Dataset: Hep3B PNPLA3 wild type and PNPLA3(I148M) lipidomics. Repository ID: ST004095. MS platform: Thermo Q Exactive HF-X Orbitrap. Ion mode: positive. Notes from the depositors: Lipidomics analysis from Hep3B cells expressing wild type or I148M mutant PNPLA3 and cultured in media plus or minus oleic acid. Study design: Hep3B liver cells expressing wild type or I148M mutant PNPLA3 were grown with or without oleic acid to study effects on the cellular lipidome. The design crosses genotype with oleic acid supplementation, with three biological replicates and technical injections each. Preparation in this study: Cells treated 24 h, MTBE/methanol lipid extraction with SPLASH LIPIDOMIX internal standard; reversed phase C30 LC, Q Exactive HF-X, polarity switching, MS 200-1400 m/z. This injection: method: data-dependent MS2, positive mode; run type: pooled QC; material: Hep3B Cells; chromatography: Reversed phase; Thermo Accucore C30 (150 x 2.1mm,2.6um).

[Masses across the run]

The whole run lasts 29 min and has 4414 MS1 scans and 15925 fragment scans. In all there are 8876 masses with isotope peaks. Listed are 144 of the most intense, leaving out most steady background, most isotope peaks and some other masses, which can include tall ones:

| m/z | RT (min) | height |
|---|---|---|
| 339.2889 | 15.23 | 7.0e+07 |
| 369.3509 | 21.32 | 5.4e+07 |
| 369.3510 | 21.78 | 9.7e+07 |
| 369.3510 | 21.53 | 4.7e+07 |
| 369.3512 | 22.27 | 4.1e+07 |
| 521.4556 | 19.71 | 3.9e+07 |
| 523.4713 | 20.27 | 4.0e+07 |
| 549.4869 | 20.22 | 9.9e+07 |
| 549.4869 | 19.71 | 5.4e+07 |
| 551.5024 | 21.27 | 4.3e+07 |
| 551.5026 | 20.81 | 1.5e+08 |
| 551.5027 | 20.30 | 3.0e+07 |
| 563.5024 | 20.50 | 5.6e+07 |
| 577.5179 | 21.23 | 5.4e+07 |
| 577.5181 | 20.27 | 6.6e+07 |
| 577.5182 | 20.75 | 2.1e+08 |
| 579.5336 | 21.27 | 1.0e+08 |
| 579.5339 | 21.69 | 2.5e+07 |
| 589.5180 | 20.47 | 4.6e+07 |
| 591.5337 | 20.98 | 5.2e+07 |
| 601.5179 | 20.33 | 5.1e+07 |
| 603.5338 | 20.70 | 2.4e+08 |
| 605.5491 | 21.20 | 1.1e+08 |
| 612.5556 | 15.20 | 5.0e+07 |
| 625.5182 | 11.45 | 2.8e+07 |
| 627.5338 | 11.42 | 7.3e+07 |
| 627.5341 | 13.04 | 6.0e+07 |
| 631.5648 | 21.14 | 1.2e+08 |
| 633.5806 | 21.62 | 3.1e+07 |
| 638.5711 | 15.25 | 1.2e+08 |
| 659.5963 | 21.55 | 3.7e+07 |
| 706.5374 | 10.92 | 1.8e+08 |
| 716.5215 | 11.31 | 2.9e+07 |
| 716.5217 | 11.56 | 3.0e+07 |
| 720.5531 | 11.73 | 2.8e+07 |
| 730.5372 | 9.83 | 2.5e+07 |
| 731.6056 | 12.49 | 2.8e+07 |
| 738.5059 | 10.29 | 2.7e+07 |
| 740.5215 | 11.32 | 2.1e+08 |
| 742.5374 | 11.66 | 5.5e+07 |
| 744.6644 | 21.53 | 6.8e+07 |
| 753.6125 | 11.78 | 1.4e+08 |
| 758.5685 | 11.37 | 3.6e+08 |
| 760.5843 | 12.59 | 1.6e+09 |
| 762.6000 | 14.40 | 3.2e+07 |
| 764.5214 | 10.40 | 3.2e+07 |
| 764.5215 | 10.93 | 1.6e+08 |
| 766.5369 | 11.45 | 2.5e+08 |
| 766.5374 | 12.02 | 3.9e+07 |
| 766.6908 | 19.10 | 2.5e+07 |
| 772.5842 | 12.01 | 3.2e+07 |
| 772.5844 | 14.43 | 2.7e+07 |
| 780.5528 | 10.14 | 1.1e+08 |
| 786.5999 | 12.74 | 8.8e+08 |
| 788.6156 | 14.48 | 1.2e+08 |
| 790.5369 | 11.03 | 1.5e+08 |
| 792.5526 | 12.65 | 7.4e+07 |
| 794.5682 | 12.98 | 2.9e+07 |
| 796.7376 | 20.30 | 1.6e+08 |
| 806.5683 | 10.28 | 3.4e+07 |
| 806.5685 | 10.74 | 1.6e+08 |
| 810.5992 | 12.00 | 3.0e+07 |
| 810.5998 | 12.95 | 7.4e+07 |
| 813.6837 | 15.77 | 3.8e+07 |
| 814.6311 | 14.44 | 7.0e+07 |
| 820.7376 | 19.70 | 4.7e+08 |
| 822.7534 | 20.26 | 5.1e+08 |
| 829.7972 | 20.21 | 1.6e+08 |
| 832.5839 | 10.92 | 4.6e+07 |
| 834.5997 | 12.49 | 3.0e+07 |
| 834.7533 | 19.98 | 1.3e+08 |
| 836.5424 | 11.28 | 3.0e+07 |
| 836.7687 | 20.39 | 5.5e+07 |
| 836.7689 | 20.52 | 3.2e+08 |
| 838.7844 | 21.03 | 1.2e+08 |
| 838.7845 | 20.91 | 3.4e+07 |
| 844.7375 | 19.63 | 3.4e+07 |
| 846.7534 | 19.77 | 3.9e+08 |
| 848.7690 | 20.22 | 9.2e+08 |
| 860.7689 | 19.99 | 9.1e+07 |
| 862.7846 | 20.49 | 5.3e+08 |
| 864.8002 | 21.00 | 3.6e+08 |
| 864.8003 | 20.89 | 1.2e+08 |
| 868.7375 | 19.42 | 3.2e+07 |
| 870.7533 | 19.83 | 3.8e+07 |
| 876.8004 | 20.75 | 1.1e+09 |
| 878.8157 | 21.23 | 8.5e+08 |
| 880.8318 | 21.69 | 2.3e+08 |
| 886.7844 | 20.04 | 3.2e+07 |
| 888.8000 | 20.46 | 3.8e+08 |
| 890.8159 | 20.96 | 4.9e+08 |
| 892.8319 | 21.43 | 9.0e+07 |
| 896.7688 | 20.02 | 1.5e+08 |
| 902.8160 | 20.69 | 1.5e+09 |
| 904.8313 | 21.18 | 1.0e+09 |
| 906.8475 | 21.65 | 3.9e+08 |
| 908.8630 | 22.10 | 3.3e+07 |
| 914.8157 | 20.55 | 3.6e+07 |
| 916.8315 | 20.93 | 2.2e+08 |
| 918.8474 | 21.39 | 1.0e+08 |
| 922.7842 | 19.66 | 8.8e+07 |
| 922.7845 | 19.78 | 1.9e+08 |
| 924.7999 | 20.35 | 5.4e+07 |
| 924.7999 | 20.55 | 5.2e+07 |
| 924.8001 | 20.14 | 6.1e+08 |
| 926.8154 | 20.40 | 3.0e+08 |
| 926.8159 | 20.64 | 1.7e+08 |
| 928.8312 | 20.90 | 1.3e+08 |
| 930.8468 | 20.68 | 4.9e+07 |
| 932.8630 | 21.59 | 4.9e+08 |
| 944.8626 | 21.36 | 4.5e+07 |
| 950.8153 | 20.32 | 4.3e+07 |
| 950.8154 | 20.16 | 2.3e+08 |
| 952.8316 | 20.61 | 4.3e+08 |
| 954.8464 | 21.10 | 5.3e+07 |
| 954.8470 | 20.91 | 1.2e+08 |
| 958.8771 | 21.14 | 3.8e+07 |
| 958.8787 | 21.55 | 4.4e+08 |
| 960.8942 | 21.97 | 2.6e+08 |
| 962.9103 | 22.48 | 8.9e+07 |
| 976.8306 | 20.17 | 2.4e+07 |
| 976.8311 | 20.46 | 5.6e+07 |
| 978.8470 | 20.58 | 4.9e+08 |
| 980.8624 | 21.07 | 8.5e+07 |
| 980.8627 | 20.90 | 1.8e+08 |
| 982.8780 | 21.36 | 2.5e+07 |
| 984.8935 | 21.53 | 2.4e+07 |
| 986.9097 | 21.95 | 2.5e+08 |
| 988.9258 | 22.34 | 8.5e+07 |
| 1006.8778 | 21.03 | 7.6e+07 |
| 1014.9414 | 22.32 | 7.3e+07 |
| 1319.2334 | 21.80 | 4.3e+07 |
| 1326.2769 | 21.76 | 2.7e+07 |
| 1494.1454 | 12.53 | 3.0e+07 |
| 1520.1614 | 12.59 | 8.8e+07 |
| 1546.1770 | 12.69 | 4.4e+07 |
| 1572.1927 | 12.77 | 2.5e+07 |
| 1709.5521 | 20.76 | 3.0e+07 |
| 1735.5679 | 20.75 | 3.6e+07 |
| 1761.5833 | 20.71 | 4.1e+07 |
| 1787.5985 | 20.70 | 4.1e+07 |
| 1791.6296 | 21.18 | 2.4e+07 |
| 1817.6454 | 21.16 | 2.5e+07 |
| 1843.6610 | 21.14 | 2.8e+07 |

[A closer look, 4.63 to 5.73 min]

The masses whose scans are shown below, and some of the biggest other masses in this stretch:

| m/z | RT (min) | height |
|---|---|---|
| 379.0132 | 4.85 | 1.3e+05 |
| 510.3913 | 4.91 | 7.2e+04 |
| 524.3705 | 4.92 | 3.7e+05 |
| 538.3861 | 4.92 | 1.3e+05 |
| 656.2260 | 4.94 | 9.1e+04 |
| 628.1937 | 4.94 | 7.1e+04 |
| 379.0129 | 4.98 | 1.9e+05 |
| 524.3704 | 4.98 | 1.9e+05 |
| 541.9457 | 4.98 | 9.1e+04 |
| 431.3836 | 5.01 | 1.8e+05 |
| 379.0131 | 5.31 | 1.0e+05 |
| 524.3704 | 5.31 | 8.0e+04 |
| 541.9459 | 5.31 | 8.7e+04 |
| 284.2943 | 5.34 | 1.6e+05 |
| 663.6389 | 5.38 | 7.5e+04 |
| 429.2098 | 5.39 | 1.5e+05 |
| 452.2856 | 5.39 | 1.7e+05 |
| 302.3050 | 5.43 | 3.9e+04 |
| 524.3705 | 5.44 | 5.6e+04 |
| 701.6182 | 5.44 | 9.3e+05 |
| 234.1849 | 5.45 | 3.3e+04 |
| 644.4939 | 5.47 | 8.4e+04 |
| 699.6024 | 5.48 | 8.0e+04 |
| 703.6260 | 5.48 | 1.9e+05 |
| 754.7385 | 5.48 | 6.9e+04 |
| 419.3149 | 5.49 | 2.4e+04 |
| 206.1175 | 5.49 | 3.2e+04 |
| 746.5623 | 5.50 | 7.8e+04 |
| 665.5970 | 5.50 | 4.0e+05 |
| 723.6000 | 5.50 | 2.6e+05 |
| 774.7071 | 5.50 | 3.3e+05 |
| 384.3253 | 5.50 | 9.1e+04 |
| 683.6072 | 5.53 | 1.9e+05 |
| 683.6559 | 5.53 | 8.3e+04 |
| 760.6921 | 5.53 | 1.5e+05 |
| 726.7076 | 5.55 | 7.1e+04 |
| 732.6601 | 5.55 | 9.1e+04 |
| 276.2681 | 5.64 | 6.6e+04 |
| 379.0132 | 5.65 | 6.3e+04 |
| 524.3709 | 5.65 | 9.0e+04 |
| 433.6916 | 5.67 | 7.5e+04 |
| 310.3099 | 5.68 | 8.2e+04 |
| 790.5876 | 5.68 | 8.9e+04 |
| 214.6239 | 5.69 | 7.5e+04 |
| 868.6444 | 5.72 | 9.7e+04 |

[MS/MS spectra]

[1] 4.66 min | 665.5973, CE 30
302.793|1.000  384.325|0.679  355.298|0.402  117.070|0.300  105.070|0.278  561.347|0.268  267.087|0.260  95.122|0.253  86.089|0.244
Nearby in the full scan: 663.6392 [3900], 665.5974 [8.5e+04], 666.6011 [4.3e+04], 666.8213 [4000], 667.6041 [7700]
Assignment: Unassigned.

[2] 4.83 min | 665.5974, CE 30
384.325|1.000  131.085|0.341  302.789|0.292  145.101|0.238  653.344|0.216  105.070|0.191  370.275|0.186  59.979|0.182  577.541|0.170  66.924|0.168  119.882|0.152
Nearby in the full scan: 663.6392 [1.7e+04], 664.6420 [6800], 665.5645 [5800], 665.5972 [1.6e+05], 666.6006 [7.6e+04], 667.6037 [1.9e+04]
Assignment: No confident match or formula.

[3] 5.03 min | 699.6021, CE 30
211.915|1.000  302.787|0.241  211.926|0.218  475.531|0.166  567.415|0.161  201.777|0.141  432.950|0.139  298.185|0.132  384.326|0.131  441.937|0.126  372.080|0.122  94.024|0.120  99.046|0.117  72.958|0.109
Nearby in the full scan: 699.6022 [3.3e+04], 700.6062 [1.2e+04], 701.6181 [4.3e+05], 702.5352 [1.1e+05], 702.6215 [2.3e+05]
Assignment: Reads as inorganic or metal-containing ion.

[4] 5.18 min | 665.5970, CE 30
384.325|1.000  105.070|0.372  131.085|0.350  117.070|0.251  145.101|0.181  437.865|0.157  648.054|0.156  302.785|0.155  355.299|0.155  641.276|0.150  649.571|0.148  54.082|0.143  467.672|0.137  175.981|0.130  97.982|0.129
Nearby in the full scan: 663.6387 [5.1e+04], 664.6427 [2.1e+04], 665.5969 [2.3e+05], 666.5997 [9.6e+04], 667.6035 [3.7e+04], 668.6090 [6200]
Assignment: Unassigned.

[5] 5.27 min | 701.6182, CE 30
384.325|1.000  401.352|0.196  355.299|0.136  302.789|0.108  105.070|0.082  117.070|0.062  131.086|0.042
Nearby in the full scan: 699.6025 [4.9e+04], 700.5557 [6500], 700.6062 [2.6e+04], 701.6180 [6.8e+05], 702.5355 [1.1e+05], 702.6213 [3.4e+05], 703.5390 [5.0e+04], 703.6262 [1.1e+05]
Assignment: Best ion formula, uncertain: C44H81N2O4+.
Structure candidates for C44H80N2O4 [M+H]+, most likely first: CCCCCCC(O)CCCCCCCCCCC(=O)NCc1cccc(CNC(=O)CCCCCCCCCCC(O)CCCCCC)c1: 32% | not listed: 68%
Peak assignments: 131.086: C10H11+ | 117.070: C9H9+ | 105.070: C8H9+

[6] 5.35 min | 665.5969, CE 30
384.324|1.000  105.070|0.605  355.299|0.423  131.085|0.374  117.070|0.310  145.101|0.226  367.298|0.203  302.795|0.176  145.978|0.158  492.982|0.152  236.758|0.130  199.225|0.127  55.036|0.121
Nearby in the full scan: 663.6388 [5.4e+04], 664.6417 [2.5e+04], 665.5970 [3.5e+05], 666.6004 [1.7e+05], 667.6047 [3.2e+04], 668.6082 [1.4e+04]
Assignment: No confident match or formula.

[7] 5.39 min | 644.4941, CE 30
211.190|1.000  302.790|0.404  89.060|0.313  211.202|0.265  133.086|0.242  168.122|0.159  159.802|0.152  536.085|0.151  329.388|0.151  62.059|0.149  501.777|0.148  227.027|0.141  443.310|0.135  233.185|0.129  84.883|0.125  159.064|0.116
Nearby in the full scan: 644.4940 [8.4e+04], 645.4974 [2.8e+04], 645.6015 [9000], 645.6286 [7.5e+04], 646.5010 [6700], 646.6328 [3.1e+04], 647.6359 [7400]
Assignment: Best ion formula, uncertain: C32H70NO11+. This scan alone may not settle the call. Much of the strong signal is not assigned to this ion.

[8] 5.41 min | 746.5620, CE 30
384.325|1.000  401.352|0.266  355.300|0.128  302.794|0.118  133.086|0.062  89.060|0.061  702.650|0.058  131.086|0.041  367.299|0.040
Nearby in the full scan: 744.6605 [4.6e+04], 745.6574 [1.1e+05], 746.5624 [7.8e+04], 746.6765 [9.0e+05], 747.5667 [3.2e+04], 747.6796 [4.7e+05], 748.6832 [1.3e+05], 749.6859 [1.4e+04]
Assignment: No confident match or formula. The spectrum may be mixed.

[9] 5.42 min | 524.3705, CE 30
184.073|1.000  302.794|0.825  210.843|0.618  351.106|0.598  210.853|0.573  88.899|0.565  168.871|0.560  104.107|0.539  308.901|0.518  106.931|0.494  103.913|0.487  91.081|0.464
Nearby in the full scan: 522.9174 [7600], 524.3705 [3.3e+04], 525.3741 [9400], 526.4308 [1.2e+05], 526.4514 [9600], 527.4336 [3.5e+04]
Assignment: Level 3: LPC 18:0 | C26H54NO7P | [M+H]+.
Peak assignments: 184.073: C5H15NO4P+ | 104.107: C5H14NO+

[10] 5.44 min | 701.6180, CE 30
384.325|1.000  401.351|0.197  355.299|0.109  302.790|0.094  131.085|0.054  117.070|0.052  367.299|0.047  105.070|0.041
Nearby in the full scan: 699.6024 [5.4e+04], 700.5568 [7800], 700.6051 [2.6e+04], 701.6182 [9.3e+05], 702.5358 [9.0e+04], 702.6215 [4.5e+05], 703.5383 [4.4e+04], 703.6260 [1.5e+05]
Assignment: Best ion formula, uncertain: C44H81N2O4+.
Structure candidates for C44H80N2O4 [M+H]+, most likely first: CCCCCCC(O)CCCCCCCCCCC(=O)NCc1cccc(CNC(=O)CCCCCCCCCCC(O)CCCCCC)c1: 32% | not listed: 68%
Peak assignments: 367.299: C26H39O+ | 131.085: C10H11+ | 117.070: C9H9+ | 105.070: C8H9+

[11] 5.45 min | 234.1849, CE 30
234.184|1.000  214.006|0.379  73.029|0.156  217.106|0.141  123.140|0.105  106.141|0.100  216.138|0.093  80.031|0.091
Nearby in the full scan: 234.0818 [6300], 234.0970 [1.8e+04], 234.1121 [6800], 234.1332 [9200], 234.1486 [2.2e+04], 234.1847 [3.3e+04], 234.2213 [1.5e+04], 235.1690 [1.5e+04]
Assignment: Best ion formula, uncertain: C15H24NO+. The spectrum may be mixed.

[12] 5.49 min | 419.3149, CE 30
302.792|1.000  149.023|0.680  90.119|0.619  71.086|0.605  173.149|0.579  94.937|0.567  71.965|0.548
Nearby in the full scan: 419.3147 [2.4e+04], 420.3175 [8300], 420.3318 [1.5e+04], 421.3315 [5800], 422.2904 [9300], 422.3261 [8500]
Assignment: Best ion formula, uncertain: C26H43O4+. Much of the strong signal is not assigned to this ion.

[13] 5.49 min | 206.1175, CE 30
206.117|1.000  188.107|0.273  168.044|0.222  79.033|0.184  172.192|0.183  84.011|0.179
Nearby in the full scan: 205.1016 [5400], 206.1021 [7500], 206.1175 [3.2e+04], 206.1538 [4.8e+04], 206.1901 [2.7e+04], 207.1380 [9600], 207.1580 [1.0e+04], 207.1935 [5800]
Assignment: Best ion formula, uncertain: C12H16NO2+. The spectrum may be mixed.

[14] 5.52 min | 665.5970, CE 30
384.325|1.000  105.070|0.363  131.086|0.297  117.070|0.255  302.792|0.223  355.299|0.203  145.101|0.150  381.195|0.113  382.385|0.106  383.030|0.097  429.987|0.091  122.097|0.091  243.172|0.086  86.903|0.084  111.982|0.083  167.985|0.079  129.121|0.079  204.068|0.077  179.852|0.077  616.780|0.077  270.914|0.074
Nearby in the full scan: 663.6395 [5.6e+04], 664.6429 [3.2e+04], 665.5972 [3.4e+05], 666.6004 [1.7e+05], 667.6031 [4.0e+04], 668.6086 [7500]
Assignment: No confident match or formula.

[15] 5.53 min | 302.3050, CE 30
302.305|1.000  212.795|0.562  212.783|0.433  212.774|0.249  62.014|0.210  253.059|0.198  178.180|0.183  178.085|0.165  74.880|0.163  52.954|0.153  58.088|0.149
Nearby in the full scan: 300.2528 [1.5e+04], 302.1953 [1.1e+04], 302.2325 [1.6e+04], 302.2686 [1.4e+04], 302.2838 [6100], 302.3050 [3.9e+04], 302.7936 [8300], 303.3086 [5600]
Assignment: Best ion formula, uncertain: C18H40NO2+. Much of the strong signal is not assigned to this ion. The spectrum may be mixed.

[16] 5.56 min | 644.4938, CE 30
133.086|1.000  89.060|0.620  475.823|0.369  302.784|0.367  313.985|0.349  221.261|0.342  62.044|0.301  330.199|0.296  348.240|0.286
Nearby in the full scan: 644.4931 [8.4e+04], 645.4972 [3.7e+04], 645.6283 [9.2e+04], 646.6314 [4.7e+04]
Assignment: Best ion formula, uncertain: C32H70NO11+.

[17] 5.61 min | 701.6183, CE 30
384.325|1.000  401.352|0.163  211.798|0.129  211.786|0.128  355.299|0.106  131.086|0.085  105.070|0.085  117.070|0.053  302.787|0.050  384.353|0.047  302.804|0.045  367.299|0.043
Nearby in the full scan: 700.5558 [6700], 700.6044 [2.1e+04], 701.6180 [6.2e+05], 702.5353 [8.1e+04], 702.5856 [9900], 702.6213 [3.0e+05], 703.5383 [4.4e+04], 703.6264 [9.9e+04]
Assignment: Formula candidates: C44H81N2O4+, score 0.36.

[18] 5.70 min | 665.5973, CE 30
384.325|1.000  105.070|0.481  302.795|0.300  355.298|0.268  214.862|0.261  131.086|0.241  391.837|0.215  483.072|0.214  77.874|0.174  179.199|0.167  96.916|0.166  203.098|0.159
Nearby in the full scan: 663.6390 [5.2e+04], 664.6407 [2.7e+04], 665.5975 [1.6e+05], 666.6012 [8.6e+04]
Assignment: No confident match or formula.

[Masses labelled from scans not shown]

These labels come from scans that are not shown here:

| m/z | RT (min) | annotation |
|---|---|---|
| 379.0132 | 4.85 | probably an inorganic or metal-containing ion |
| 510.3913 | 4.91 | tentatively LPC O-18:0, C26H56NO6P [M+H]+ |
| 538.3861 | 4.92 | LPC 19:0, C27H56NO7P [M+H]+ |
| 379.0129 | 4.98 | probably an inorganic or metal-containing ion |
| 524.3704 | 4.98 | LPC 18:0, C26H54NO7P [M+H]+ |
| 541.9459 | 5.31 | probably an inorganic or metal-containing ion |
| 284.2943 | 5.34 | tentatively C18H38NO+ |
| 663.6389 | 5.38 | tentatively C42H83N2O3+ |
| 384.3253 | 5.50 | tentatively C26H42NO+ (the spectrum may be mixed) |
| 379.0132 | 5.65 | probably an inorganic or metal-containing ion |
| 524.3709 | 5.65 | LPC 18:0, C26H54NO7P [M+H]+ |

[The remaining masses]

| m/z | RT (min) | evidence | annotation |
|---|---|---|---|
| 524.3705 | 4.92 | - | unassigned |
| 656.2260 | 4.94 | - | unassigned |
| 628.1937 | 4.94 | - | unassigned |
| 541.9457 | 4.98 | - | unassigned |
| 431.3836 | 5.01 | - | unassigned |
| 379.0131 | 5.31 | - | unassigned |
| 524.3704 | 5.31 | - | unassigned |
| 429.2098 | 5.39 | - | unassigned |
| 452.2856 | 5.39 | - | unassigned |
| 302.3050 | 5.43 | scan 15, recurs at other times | tentatively C18H40NO2+ (the spectrum may be mixed) (perhaps background, or a peak's tail) |
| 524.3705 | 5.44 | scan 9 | LPC 18:0, C26H54NO7P [M+H]+ |
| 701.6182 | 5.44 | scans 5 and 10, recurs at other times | tentatively C44H81N2O4+ (perhaps background, or a peak's tail) |
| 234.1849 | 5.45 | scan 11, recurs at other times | tentatively C15H24NO+ (the spectrum may be mixed) (perhaps background, or a peak's tail) |
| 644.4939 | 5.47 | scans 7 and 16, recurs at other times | tentatively C32H70NO11+ (the spectrum may be mixed) (perhaps background, or a peak's tail) |
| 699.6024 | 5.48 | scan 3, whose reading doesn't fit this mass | unassigned |
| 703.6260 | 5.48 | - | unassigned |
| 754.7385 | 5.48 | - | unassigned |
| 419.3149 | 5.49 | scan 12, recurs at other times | tentatively C26H43O4+ (the spectrum may be mixed) (perhaps background, or a peak's tail) |
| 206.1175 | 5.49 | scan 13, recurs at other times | tentatively C12H16NO2+ (the spectrum may be mixed) (perhaps background, or a peak's tail) |
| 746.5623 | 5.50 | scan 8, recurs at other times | unassigned (perhaps background, or a peak's tail) |
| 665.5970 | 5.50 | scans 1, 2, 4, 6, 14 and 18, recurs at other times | unassigned (perhaps background, or a peak's tail) |
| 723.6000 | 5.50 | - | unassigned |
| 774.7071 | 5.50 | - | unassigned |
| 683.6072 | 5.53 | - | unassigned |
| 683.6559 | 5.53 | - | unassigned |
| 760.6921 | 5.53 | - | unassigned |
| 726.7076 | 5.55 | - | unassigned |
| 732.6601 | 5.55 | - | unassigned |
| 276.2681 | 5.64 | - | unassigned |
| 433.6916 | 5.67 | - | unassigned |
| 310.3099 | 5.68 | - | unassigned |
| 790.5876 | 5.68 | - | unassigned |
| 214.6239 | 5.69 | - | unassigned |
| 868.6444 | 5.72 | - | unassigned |